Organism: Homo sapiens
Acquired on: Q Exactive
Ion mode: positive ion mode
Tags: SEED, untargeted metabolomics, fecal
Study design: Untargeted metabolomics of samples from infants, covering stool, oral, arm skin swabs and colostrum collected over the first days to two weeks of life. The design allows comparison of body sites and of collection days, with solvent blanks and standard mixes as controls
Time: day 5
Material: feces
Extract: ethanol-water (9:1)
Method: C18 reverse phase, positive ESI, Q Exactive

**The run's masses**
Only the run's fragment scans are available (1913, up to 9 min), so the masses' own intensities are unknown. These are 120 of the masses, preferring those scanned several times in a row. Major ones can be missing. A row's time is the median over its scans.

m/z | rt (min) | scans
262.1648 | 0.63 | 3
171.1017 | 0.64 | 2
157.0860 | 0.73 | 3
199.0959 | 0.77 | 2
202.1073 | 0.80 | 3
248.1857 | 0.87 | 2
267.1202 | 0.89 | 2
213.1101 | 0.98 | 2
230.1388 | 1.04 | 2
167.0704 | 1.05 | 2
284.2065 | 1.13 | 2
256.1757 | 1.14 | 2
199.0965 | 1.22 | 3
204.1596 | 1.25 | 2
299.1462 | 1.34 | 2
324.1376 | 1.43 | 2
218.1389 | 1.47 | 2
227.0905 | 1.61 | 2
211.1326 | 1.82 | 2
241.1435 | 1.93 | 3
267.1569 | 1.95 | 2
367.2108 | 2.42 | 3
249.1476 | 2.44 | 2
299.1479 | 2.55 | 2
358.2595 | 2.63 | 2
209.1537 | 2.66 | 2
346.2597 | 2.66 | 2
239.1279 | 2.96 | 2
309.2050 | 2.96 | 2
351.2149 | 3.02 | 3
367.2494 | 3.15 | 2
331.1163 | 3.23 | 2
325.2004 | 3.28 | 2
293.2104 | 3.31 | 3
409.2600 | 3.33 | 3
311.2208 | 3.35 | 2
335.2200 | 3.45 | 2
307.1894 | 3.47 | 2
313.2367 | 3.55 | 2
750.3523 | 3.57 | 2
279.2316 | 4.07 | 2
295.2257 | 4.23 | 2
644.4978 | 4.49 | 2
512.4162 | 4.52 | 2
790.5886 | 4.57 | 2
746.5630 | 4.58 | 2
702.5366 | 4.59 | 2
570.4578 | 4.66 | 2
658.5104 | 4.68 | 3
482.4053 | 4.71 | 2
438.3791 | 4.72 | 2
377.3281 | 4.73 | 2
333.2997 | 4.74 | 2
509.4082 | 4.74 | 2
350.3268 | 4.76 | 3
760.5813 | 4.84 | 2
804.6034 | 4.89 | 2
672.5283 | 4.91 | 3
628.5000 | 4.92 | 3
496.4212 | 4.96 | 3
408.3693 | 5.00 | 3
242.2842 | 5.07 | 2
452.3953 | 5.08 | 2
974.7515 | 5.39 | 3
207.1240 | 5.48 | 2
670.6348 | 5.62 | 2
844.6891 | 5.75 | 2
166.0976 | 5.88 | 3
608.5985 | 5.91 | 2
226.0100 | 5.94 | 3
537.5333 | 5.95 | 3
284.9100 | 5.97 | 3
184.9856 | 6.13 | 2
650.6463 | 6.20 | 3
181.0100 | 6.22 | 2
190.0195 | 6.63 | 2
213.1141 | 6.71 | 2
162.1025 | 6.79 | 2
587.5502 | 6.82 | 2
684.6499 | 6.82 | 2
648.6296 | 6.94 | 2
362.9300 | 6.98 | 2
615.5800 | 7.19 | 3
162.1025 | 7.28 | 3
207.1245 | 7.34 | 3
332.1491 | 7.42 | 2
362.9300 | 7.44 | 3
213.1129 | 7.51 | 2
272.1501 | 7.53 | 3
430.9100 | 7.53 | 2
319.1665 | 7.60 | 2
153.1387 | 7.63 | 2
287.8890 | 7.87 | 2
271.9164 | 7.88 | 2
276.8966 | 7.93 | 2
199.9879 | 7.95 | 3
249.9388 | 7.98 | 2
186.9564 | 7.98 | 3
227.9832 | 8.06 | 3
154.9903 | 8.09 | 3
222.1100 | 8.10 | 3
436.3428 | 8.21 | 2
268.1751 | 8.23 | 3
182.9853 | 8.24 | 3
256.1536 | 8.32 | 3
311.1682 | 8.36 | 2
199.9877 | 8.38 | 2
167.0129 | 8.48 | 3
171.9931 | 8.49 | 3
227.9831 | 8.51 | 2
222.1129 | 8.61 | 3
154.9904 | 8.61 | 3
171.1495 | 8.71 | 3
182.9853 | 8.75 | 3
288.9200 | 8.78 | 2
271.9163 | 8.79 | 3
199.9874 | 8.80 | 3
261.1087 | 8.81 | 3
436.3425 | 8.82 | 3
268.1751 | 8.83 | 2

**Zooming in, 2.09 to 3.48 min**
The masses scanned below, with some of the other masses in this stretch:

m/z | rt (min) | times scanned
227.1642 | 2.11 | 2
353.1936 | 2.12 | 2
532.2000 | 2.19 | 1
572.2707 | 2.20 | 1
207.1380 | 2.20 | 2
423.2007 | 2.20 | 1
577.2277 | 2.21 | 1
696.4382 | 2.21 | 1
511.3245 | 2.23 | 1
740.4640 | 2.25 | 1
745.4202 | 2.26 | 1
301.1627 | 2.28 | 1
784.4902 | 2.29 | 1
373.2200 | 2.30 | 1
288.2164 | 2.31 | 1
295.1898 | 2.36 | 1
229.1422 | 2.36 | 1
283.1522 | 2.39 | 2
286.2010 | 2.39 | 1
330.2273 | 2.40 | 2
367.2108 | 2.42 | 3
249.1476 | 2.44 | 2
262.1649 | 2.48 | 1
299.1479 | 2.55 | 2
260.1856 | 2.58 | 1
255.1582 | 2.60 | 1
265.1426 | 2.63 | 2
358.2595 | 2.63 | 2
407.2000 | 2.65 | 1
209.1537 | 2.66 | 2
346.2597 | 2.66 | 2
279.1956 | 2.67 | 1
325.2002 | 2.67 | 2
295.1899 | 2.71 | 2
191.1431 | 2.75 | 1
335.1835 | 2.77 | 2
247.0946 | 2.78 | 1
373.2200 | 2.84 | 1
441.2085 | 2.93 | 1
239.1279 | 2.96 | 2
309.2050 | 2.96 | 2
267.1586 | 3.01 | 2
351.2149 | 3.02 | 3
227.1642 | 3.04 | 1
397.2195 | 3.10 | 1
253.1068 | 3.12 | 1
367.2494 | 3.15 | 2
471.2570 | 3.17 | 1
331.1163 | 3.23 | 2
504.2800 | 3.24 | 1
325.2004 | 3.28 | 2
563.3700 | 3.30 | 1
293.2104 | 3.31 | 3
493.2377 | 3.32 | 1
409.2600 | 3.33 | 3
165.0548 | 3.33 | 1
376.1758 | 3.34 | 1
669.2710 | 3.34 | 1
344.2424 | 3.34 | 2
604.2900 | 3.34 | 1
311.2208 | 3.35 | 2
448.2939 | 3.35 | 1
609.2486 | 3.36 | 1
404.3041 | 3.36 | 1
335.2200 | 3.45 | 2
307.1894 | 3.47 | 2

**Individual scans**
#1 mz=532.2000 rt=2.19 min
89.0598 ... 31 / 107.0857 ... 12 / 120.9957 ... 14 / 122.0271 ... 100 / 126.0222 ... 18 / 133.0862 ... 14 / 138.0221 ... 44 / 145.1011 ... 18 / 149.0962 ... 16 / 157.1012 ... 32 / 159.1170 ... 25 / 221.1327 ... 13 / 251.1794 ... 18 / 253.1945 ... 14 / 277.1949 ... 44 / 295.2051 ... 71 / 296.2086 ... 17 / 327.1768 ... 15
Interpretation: Candidate ion formulas, none certain: C27H34NO8S+ 0.72. Assuming C27H34NO8S+: assigned ions: 327.1768 C21H27OS+, 295.2051 C21H27O+, 277.1949 C21H25+, 253.1945 C19H25+, 251.1794 C19H23+, 221.1327 C17H17+, 159.1170 C12H15+, 157.1012 C12H13+, 149.0962 C10H13O+, 145.1011 C11H13+, 120.9957 C3H5O3S+, 107.0857 C8H11+.

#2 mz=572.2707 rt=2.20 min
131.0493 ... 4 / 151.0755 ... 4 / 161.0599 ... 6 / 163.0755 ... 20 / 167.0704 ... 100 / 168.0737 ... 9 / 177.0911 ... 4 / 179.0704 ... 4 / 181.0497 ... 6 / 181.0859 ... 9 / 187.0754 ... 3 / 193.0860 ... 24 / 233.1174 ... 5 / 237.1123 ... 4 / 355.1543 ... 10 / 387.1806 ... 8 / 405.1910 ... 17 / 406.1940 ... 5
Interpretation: [M+NH4]+ of C27H38O12; a weak lead is Ssioriside, COc1cc(CC(CO)C(COC2OCC(O)C(O)C2O)Cc2cc(OC)c(O)c(OC)c2)cc(OC)c1O or something close to it. Estimated probability 0.69. Likely class: Lignan glycosides.
Fragment ions:
405.1910 = C22H29O7+
233.1174 = C14H17O3+
193.0860 = C11H13O3+
181.0859 = C10H13O3+
181.0497 = C9H9O4+
179.0704 = C10H11O3+
177.0911 = C11H13O2+
167.0704 = C9H11O3+
163.0755 = C10H11O2+
161.0599 = C10H9O2+
151.0755 = C9H11O2+

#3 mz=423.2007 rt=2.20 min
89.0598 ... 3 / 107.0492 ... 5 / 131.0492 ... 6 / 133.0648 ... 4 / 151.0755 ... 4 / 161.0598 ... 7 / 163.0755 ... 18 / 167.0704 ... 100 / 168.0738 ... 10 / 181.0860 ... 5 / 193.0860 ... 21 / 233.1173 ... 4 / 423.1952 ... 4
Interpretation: Tentatively 5,5'-Dimethoxysecoisolariciresinol, COc1cc(CC(CO)C(CO)Cc2cc(OC)c(O)c(OC)c2)cc(OC)c1O (C22H30O8, [M+H]+). Estimated probability 0.56. Likely class: Dibenzylbutane lignans.
Possible structures for C22H30O8 [M+H]+ (probability):
5,5'-Dimethoxysecoisolariciresinol, COc1cc(CC(CO)C(CO)Cc2cc(OC)c(O)c(OC)c2)cc(OC)c1O 56%
COc1cc(CC(O)C(O)CC(O)CCc2cc(OC)c(O)c(OC)c2)ccc1O 4%
something else 40%
Fragment ions:
193.0860 = C11H13O3+
181.0860 = C10H13O3+
167.0704 = C9H11O3+
163.0755 = C10H11O2+
161.0598 = C10H9O2+
151.0755 = C9H11O2+
131.0492 = C9H7O+
107.0492 = C7H7O+

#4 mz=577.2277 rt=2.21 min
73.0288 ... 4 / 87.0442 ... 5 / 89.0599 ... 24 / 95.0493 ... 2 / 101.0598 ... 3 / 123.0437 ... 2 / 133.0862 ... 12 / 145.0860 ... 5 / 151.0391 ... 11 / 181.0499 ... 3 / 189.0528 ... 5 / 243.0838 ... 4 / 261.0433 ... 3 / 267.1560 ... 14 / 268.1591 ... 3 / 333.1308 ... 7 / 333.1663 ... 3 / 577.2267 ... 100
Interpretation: Appears at about the same time as scan 2, and the two masses fit one molecule, C27H38O12, as [M+NH4]+ there and [M+Na]+ here. The ion is then C27H38NaO12+.
Possible structures for C27H38O12 [M+Na]+ (probability):
Ssioriside, COc1cc(CC(CO)C(COC2OCC(O)C(O)C2O)Cc2cc(OC)c(O)c(OC)c2)cc(OC)c1O 25%
COc1cc(CC(COC2OCC(O)C(O)C2O)Oc2c(OC)cc(CCCO)cc2OC)cc(OC)c1O (in silico) 4%
something else 71%
Fragment ions:
577.2267 = C27H38NaO12+ precursor
333.1663 = C17H26NaO5+
333.1308 = C16H22NaO6+
267.1560 = C13H24NaO4+
243.0838 = C9H16NaO6+
189.0528 = C9H10NaO3+
181.0499 = C9H9O4+
151.0391 = C8H7O3+
145.0860 = C7H13O3+
133.0862 = C6H13O3+
123.0437 = C7H7O2+
101.0598 = C5H9O2+
95.0493 = C6H7O+
89.0599 = C4H9O2+
87.0442 = C4H7O2+
73.0288 = C3H5O2+

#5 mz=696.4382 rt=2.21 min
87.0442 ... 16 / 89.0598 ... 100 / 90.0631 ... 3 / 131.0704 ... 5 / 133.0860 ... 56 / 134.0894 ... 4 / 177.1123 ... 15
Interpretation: Likely HO-PEG15-OH, OCCOCCOCCOCCOCCOCCOCCOCCOCCOCCOCCOCCOCCOCCOCCO (C30H62O16, [M+NH4]+). Estimated probability 0.89. Likely class: Organooxygen compounds.
Possible structures for C30H62O16 [M+NH4]+ (probability):
HO-PEG15-OH, OCCOCCOCCOCCOCCOCCOCCOCCOCCOCCOCCOCCOCCOCCOCCO 89%
something else 11%
Fragment ions:
177.1123 = C8H17O4+ (piece *CCOCCOCCOCCO)
133.0860 = C6H13O3+ (piece *CCOCCOCCO)
131.0704 = C6H11O3+
89.0598 = C4H9O2+ (piece *CCOCCO)
87.0442 = C4H7O2+

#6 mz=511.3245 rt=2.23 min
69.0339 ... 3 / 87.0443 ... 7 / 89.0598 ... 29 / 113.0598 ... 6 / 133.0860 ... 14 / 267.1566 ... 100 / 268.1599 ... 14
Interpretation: Composition C26H48NaO8+; not identified further. This scan alone may not settle the call. Estimated probability 0.93.
Fragment ions:
267.1566 = C13H24NaO4+
133.0860 = C6H13O3+
113.0598 = C6H9O2+
89.0598 = C4H9O2+
87.0443 = C4H7O2+

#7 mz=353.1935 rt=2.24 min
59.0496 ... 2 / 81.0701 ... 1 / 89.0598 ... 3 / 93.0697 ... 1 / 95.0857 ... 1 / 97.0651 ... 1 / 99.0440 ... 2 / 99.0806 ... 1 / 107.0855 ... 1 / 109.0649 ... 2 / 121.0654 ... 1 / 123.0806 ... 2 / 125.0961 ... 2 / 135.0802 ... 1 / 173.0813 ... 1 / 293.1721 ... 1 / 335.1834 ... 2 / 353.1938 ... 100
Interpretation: Tentative composition C17H30NaO6+. Estimated probability 0.77.
Fragment ions:
353.1938 = C17H30NaO6+ precursor
335.1834 = C17H28NaO5+ loss of H2O
293.1721 = C15H26NaO4+ loss of C2H4O2
173.0813 = C8H13O4+
135.0802 = C9H11O+
125.0961 = C8H13O+
123.0806 = C8H11O+
121.0654 = C8H9O+
109.0649 = C7H9O+
107.0855 = C8H11+
99.0806 = C6H11O+
99.0440 = C5H7O2+
97.0651 = C6H9O+
95.0857 = C7H11+
93.0697 = C7H9+
89.0598 = C4H9O2+
81.0701 = C6H9+
59.0496 = C3H7O+

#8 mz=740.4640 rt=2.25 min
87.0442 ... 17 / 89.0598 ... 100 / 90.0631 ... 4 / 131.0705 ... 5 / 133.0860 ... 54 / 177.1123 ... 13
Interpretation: Likely HO-PEG16-OH, OCCOCCOCCOCCOCCOCCOCCOCCOCCOCCOCCOCCOCCOCCOCCOCCO (C32H66O17, [M+NH4]+). Estimated probability 0.84. Likely class: Organooxygen compounds.
Possible structures for C32H66O17 [M+NH4]+ (probability):
HO-PEG16-OH, OCCOCCOCCOCCOCCOCCOCCOCCOCCOCCOCCOCCOCCOCCOCCOCCO 84%
something else 16%
Fragment ions:
177.1123 = C8H17O4+ (piece *CCOCCOCCOCCO)
133.0860 = C6H13O3+ (piece *CCOCCOCCO)
131.0705 = C6H11O3+
89.0598 = C4H9O2+ (piece *CCOCCO)
87.0442 = C4H7O2+

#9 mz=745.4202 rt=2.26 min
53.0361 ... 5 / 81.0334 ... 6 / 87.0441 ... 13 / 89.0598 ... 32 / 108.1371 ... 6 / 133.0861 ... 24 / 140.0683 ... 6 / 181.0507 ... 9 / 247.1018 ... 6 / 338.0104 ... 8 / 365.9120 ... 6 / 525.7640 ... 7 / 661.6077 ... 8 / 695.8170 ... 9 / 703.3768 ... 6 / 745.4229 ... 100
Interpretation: Elutes with scan 8, and together they fit one molecule, C32H66O17, as [M+NH4]+ there and [M+Na]+ here. Tentatively HO-PEG16-OH, OCCOCCOCCOCCOCCOCCOCCOCCOCCOCCOCCOCCOCCOCCOCCOCCO (C32H66O17, [M+Na]+). This scan alone may not settle the call. Estimated probability 0.57.
Possible structures for C32H66O17 [M+Na]+ (probability):
HO-PEG16-OH, OCCOCCOCCOCCOCCOCCOCCOCCOCCOCCOCCOCCOCCOCCOCCOCCO 57%
CCOC(O)COCCOCCOCCOCCOCCOCCOCCOCCOCCOCCOCCOCCOCCOCCO 4%
something else 39%
Fragment ions:
745.4229 = C32H66NaO17+ precursor
703.3768 = C29H60NaO17+ loss of C3H6
181.0507 = C9H9O4+
133.0861 = C6H13O3+
89.0598 = C4H9O2+
87.0441 = C4H7O2+
81.0334 = C5H5O+

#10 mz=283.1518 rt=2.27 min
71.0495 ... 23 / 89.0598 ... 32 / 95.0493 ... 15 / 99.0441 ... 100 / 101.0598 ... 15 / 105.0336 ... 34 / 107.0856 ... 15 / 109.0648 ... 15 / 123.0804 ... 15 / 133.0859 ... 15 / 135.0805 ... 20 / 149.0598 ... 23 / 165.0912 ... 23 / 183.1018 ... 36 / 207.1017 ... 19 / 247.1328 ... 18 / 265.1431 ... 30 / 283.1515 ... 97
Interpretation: Tentative composition C13H24NaO5+. This spectrum alone may not be enough to confirm it. Estimated probability 0.58.
Fragment ions:
283.1515 = C13H24NaO5+ precursor
183.1018 = C10H15O3+
165.0912 = C10H13O2+
149.0598 = C9H9O2+
135.0805 = C9H11O+
133.0859 = C6H13O3+
123.0804 = C8H11O+
109.0648 = C7H9O+
107.0856 = C8H11+
105.0336 = C7H5O+
101.0598 = C5H9O2+
99.0441 = C5H7O2+
95.0493 = C6H7O+
89.0598 = C4H9O2+
71.0495 = C4H7O+

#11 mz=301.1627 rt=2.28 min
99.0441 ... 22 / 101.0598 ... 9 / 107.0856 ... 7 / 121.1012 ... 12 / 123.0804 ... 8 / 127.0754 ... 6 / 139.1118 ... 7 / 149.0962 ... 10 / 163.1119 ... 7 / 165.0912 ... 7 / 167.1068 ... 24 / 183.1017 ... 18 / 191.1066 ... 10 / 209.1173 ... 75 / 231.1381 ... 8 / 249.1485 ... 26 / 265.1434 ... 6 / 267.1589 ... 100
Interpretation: Composition C15H25O6+; not identified further. Estimated probability 0.93.
Fragment ions:
265.1434 = C15H21O4+ loss of 2 H2O
209.1173 = C12H17O3+ loss of C3H8O3
191.1066 = C12H15O2+
183.1017 = C10H15O3+
167.1068 = C10H15O2+
165.0912 = C10H13O2+
163.1119 = C11H15O+
149.0962 = C10H13O+
139.1118 = C9H15O+
127.0754 = C7H11O2+
123.0804 = C8H11O+
121.1012 = C9H13+
107.0856 = C8H11+
101.0598 = C5H9O2+
99.0441 = C5H7O2+

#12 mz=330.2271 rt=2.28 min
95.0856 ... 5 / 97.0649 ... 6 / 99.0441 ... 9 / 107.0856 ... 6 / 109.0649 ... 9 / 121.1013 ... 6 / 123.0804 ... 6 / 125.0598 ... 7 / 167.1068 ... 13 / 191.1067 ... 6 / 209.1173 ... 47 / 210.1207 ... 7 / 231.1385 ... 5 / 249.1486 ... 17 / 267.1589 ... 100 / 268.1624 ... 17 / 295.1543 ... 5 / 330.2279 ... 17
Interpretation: Likely formula C17H28O5 ([M+NH4]+, ion C17H32NO5+). Estimated probability 0.85.
Possible structures for C17H28O5 [M+NH4]+ (probability):
Arteether, CCOC1OC2OC3(C)CCC4C(C)CCC(C1C)C24OO3 23%
something else 77%
Fragment ions:
330.2279 = C17H32NO5+ precursor
267.1589 = C15H23O4+
249.1486 = C15H21O3+
231.1385 = C15H19O2+
167.1068 = C10H15O2+
125.0598 = C7H9O2+
123.0804 = C8H11O+
121.1013 = C9H13+
109.0649 = C7H9O+
107.0856 = C8H11+
99.0441 = C5H7O2+
97.0649 = C6H9O+
95.0856 = C7H11+

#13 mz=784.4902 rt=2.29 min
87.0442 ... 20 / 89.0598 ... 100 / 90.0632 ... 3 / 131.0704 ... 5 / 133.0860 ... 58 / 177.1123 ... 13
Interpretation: Likely HO-PEG17-OH, OCCOCCOCCOCCOCCOCCOCCOCCOCCOCCOCCOCCOCCOCCOCCOCCOCCO (C34H70O18, [M+NH4]+). Estimated probability 0.87. Likely class: Organooxygen compounds.
Possible structures for C34H70O18 [M+NH4]+ (probability):
HO-PEG17-OH, OCCOCCOCCOCCOCCOCCOCCOCCOCCOCCOCCOCCOCCOCCOCCOCCOCCO 87%
something else 13%
Fragment ions:
177.1123 = C8H17O4+ (piece *CCOCCOCCOCCO)
133.0860 = C6H13O3+ (piece *CCOCCOCCO)
131.0704 = C6H11O3+
89.0598 = C4H9O2+ (piece *CCOCCO)
87.0442 = C4H7O2+

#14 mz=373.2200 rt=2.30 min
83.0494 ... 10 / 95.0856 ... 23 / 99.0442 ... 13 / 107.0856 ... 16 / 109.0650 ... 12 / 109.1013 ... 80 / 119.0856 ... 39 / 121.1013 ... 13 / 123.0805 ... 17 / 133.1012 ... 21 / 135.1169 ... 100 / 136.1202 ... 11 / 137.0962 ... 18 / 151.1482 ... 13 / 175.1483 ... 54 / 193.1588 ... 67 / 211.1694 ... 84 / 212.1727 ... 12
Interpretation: Likely formula C19H32O7 ([M+H]+, ion C19H33O7+). Estimated probability 0.97.
Possible structures for C19H32O7 [M+H]+ (probability):
CC1=CC(=O)CC(C)(C)C1CCC(C)OC1OC(CO)C(O)C(O)C1O 12%
something else 88%
Fragment ions:
211.1694 = C13H23O2+
193.1588 = C13H21O+
175.1483 = C13H19+
151.1482 = C11H19+
137.0962 = C9H13O+
135.1169 = C10H15+
133.1012 = C10H13+
123.0805 = C8H11O+
121.1013 = C9H13+
119.0856 = C9H11+
109.1013 = C8H13+
109.0650 = C7H9O+
107.0856 = C8H11+
99.0442 = C5H7O2+
95.0856 = C7H11+
83.0494 = C5H7O+

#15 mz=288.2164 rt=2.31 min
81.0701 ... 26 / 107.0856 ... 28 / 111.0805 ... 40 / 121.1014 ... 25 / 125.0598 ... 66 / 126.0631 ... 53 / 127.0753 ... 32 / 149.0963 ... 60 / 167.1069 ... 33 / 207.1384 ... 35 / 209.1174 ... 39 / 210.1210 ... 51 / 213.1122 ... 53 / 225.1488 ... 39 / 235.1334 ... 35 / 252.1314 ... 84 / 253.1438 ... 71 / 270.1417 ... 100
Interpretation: Composition C15H30NO4+; not identified further. This scan alone may not settle the call. Estimated probability 0.94.
Fragment ions:
225.1488 = C13H21O3+
207.1384 = C13H19O2+
149.0963 = C10H13O+
127.0753 = C7H11O2+
125.0598 = C7H9O2+
121.1014 = C9H13+
111.0805 = C7H11O+
107.0856 = C8H11+
81.0701 = C6H9+

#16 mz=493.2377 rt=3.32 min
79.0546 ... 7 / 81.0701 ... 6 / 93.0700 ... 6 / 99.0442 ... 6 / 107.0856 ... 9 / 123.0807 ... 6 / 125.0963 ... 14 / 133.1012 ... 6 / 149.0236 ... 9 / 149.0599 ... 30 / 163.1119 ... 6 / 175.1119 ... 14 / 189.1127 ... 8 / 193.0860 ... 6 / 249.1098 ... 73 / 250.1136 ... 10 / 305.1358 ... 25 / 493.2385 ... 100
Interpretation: Tentative composition C24H38NaO9+. This scan alone may not settle the call. Estimated probability 0.72.
Fragment ions:
493.2385 = C24H38NaO9+ precursor
305.1358 = C15H22NaO5+
249.1098 = C12H18NaO4+
193.0860 = C11H13O3+
189.1127 = C9H17O4+
175.1119 = C12H15O+
163.1119 = C11H15O+
149.0599 = C9H9O2+
149.0236 = C8H5O3+
133.1012 = C10H13+
125.0963 = C8H13O+
123.0807 = C8H11O+
107.0856 = C8H11+
99.0442 = C5H7O2+
93.0700 = C7H9+
81.0701 = C6H9+
79.0546 = C6H7+

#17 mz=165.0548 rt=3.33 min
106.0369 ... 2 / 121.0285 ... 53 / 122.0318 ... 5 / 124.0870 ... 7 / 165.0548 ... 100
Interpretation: Tentative composition C9H9O3+. Estimated probability 0.67.
Fragment ions:
165.0548 = C9H9O3+ precursor
121.0285 = C7H5O2+ loss of C2H4O

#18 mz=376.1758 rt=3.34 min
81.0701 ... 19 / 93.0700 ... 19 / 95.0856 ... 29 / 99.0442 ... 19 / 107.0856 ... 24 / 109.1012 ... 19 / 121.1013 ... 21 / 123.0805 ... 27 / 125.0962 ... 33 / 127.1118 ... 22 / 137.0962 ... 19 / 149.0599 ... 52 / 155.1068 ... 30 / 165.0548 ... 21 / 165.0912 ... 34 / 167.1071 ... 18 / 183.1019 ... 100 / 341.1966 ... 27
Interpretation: Tentative composition C20H26NO6+. This scan alone may not settle the call. Estimated probability 0.80.
Fragment ions:
183.1019 = C10H15O3+
167.1071 = C10H15O2+
165.0912 = C10H13O2+
165.0548 = C9H9O3+
155.1068 = C9H15O2+
149.0599 = C9H9O2+
137.0962 = C9H13O+
127.1118 = C8H15O+
125.0962 = C8H13O+
123.0805 = C8H11O+
121.1013 = C9H13+
109.1012 = C8H13+
107.0856 = C8H11+
99.0442 = C5H7O2+
95.0856 = C7H11+
93.0700 = C7H9+
81.0701 = C6H9+

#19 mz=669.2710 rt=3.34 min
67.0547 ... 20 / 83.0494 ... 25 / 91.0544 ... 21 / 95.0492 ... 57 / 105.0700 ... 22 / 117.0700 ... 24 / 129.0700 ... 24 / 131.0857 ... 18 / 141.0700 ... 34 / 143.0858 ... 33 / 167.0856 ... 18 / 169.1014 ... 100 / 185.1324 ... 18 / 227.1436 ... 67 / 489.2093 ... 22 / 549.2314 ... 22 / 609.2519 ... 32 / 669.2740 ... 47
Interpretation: Likely formula C30H46O15 ([M+Na]+, ion C30H46NaO15+). Another ion of the same compound would help confirm this. Estimated probability 0.82.
Fragment ions:
669.2740 = C30H46NaO15+ precursor
609.2519 = C28H42NaO13+ loss of C2H4O2
489.2093 = C24H34NaO9+
227.1436 = C16H19O+
185.1324 = C14H17+
169.1014 = C13H13+
167.0856 = C13H11+
143.0858 = C11H11+
141.0700 = C11H9+
131.0857 = C10H11+
129.0700 = C10H9+
117.0700 = C9H9+
105.0700 = C8H9+
95.0492 = C6H7O+
91.0544 = C7H7+
83.0494 = C5H7O+
67.0547 = C5H7+

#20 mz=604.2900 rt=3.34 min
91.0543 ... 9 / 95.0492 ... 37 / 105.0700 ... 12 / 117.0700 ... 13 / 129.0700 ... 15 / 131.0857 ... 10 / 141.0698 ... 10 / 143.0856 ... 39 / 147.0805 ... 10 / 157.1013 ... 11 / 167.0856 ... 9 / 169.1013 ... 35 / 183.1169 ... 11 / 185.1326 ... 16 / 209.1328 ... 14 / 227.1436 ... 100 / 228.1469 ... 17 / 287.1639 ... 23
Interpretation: Candidate ion formulas, none certain: C35H42NO8+ 0.27. Fragments with one fitting formula: 169.1013 C13H13+, 157.1013 C12H13+, 143.0856 C11H11+, 141.0698 C11H9+, 131.0857 C10H11+, 129.0700 C10H9+, 117.0700 C9H9+, 105.0700 C8H9+, 91.0543 C7H7+.

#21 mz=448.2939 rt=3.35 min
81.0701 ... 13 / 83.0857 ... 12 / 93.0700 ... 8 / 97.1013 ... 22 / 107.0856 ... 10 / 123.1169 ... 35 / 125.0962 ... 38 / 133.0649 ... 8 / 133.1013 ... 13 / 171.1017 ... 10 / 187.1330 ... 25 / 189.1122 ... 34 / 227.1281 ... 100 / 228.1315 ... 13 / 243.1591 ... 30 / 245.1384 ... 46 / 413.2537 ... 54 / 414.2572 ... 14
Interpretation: Fragments with one fitting formula: 133.1013 C10H13+, 123.1169 C9H15+, 107.0856 C8H11+, 97.1013 C7H13+, 93.0700 C7H9+, 83.0857 C6H11+, 81.0701 C6H9+.

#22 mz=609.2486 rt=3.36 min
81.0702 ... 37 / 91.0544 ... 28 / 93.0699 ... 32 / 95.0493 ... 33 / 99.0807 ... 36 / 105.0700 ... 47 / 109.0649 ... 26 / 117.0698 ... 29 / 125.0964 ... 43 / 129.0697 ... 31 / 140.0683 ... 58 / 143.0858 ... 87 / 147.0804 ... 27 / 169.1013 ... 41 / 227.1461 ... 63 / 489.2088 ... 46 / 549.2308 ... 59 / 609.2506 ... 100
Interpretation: Tentative composition C28H42NaO13+. Estimated probability 0.51.
Fragment ions:
609.2506 = C28H42NaO13+ precursor
549.2308 = C26H38NaO11+ loss of C2H4O2
489.2088 = C24H34NaO9+
169.1013 = C13H13+
147.0804 = C10H11O+
143.0858 = C11H11+
129.0697 = C10H9+
125.0964 = C8H13O+
117.0698 = C9H9+
109.0649 = C7H9O+
105.0700 = C8H9+
99.0807 = C6H11O+
95.0493 = C6H7O+
93.0699 = C7H9+
91.0544 = C7H7+
81.0702 = C6H9+

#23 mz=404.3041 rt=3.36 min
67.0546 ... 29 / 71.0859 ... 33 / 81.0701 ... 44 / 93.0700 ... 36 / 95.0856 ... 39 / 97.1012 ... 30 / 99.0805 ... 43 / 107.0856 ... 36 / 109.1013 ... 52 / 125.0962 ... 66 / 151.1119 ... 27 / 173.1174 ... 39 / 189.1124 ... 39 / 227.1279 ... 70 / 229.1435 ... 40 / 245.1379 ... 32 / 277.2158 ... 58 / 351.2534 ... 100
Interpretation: Fragments with one fitting formula: 151.1119 C10H15O+, 109.1013 C8H13+, 107.0856 C8H11+, 97.1012 C7H13+, 95.0856 C7H11+, 93.0700 C7H9+, 81.0701 C6H9+, 71.0859 C5H11+, 67.0546 C5H7+.

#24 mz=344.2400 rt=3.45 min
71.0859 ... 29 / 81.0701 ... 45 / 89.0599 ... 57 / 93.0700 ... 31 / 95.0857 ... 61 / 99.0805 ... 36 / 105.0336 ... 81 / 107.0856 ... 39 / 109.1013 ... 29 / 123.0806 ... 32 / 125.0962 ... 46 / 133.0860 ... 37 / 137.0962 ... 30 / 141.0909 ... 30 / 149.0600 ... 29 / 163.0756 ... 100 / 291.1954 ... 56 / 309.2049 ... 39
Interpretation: Fragments with one fitting formula: 109.1013 C8H13+, 107.0856 C8H11+, 95.0857 C7H11+, 93.0700 C7H9+, 89.0599 C4H9O2+, 81.0701 C6H9+, 71.0859 C5H11+. Possible markers: 89.0599 (polyethylene glycol unit).

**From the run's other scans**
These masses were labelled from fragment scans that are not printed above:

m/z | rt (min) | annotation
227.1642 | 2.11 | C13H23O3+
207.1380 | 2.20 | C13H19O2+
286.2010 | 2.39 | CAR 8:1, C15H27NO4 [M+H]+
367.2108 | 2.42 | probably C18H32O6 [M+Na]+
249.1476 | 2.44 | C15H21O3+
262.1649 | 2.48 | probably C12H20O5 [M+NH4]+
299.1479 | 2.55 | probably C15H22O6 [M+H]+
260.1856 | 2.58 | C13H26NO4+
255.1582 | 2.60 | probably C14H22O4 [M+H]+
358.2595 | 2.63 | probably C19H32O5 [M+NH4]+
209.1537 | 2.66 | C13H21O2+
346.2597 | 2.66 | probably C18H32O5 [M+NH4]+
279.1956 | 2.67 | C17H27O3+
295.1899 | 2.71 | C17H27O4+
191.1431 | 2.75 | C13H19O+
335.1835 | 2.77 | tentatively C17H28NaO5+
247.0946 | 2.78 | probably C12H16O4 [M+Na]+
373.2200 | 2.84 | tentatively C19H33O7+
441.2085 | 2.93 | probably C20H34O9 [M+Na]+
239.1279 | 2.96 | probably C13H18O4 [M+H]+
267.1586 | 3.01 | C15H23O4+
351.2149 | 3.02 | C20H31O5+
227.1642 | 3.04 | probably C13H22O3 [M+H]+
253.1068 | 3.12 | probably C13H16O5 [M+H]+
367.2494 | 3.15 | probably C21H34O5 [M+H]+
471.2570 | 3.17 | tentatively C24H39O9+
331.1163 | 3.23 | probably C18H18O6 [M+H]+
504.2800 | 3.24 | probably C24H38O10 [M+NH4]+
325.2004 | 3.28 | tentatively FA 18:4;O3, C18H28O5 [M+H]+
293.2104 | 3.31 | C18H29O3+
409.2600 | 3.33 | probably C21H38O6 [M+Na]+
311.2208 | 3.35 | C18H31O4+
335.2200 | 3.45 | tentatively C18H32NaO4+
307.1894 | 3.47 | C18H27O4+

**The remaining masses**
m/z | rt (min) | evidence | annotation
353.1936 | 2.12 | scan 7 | tentatively C17H30NaO6+
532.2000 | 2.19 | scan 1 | unknown
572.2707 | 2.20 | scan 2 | tentatively Ssioriside or an isomer, C27H38O12 [M+NH4]+
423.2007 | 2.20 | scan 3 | tentatively 5,5'-Dimethoxysecoisolariciresinol, C22H30O8 [M+H]+
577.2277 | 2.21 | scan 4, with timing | probably [M+Na]+ of the molecule that gives 572.2707 (tentatively Ssioriside or an isomer)
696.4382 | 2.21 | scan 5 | likely HO-PEG15-OH, C30H62O16 [M+NH4]+, usually a lab contaminant
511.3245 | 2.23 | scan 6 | probably C26H48NaO8+
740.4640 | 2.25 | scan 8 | likely HO-PEG16-OH, C32H66O17 [M+NH4]+, usually a lab contaminant
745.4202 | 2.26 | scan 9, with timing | probably [M+Na]+ of the molecule that gives 740.4640 (likely HO-PEG16-OH), usually a lab contaminant
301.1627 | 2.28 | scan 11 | C15H25O6+
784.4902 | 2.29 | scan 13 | likely HO-PEG17-OH, C34H70O18 [M+NH4]+, usually a lab contaminant
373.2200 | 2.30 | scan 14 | probably C19H32O7 [M+H]+
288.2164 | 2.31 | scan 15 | probably C15H30NO4+
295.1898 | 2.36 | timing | probably [M+H-H2O]+ of the molecule that gives 330.2273 (C17H28O5)
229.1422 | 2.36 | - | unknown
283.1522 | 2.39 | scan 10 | tentatively C13H24NaO5+
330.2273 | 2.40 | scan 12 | probably C17H28O5 [M+NH4]+
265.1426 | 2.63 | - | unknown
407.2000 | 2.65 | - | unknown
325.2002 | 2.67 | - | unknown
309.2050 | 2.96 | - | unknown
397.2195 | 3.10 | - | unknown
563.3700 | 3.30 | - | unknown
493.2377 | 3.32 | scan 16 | tentatively C24H38NaO9+
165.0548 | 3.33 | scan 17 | tentatively C9H9O3+
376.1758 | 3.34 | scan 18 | tentatively C20H26NO6+
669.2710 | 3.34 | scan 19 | probably C30H46O15 [M+Na]+
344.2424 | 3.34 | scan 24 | unknown
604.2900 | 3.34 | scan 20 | unknown
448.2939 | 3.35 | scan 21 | unknown
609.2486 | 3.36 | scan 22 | tentatively C28H42NaO13+
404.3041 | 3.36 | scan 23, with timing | probably [M+NH4]+ of the molecule that gives 409.2600 (C21H38O6)

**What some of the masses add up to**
- At 2.20 min, 2 masses probably come from one molecule, tentatively Ssioriside or an isomer (C27H38O12): 572.2707 [M+NH4]+ and 577.2277 [M+Na]+.
- At 2.25 min, 2 masses probably come from one molecule, likely HO-PEG16-OH (C32H66O17), usually a lab contaminant: 740.4640 [M+NH4]+ and 745.4202 [M+Na]+.
- At 2.40 min, 2 masses probably come from one molecule, C17H28O5: 330.2273 [M+NH4]+ and 295.1898 [M+H-H2O]+.
- At 3.33 min, 2 masses probably come from one molecule, C21H38O6: 409.2600 [M+Na]+ and 404.3041 [M+NH4]+.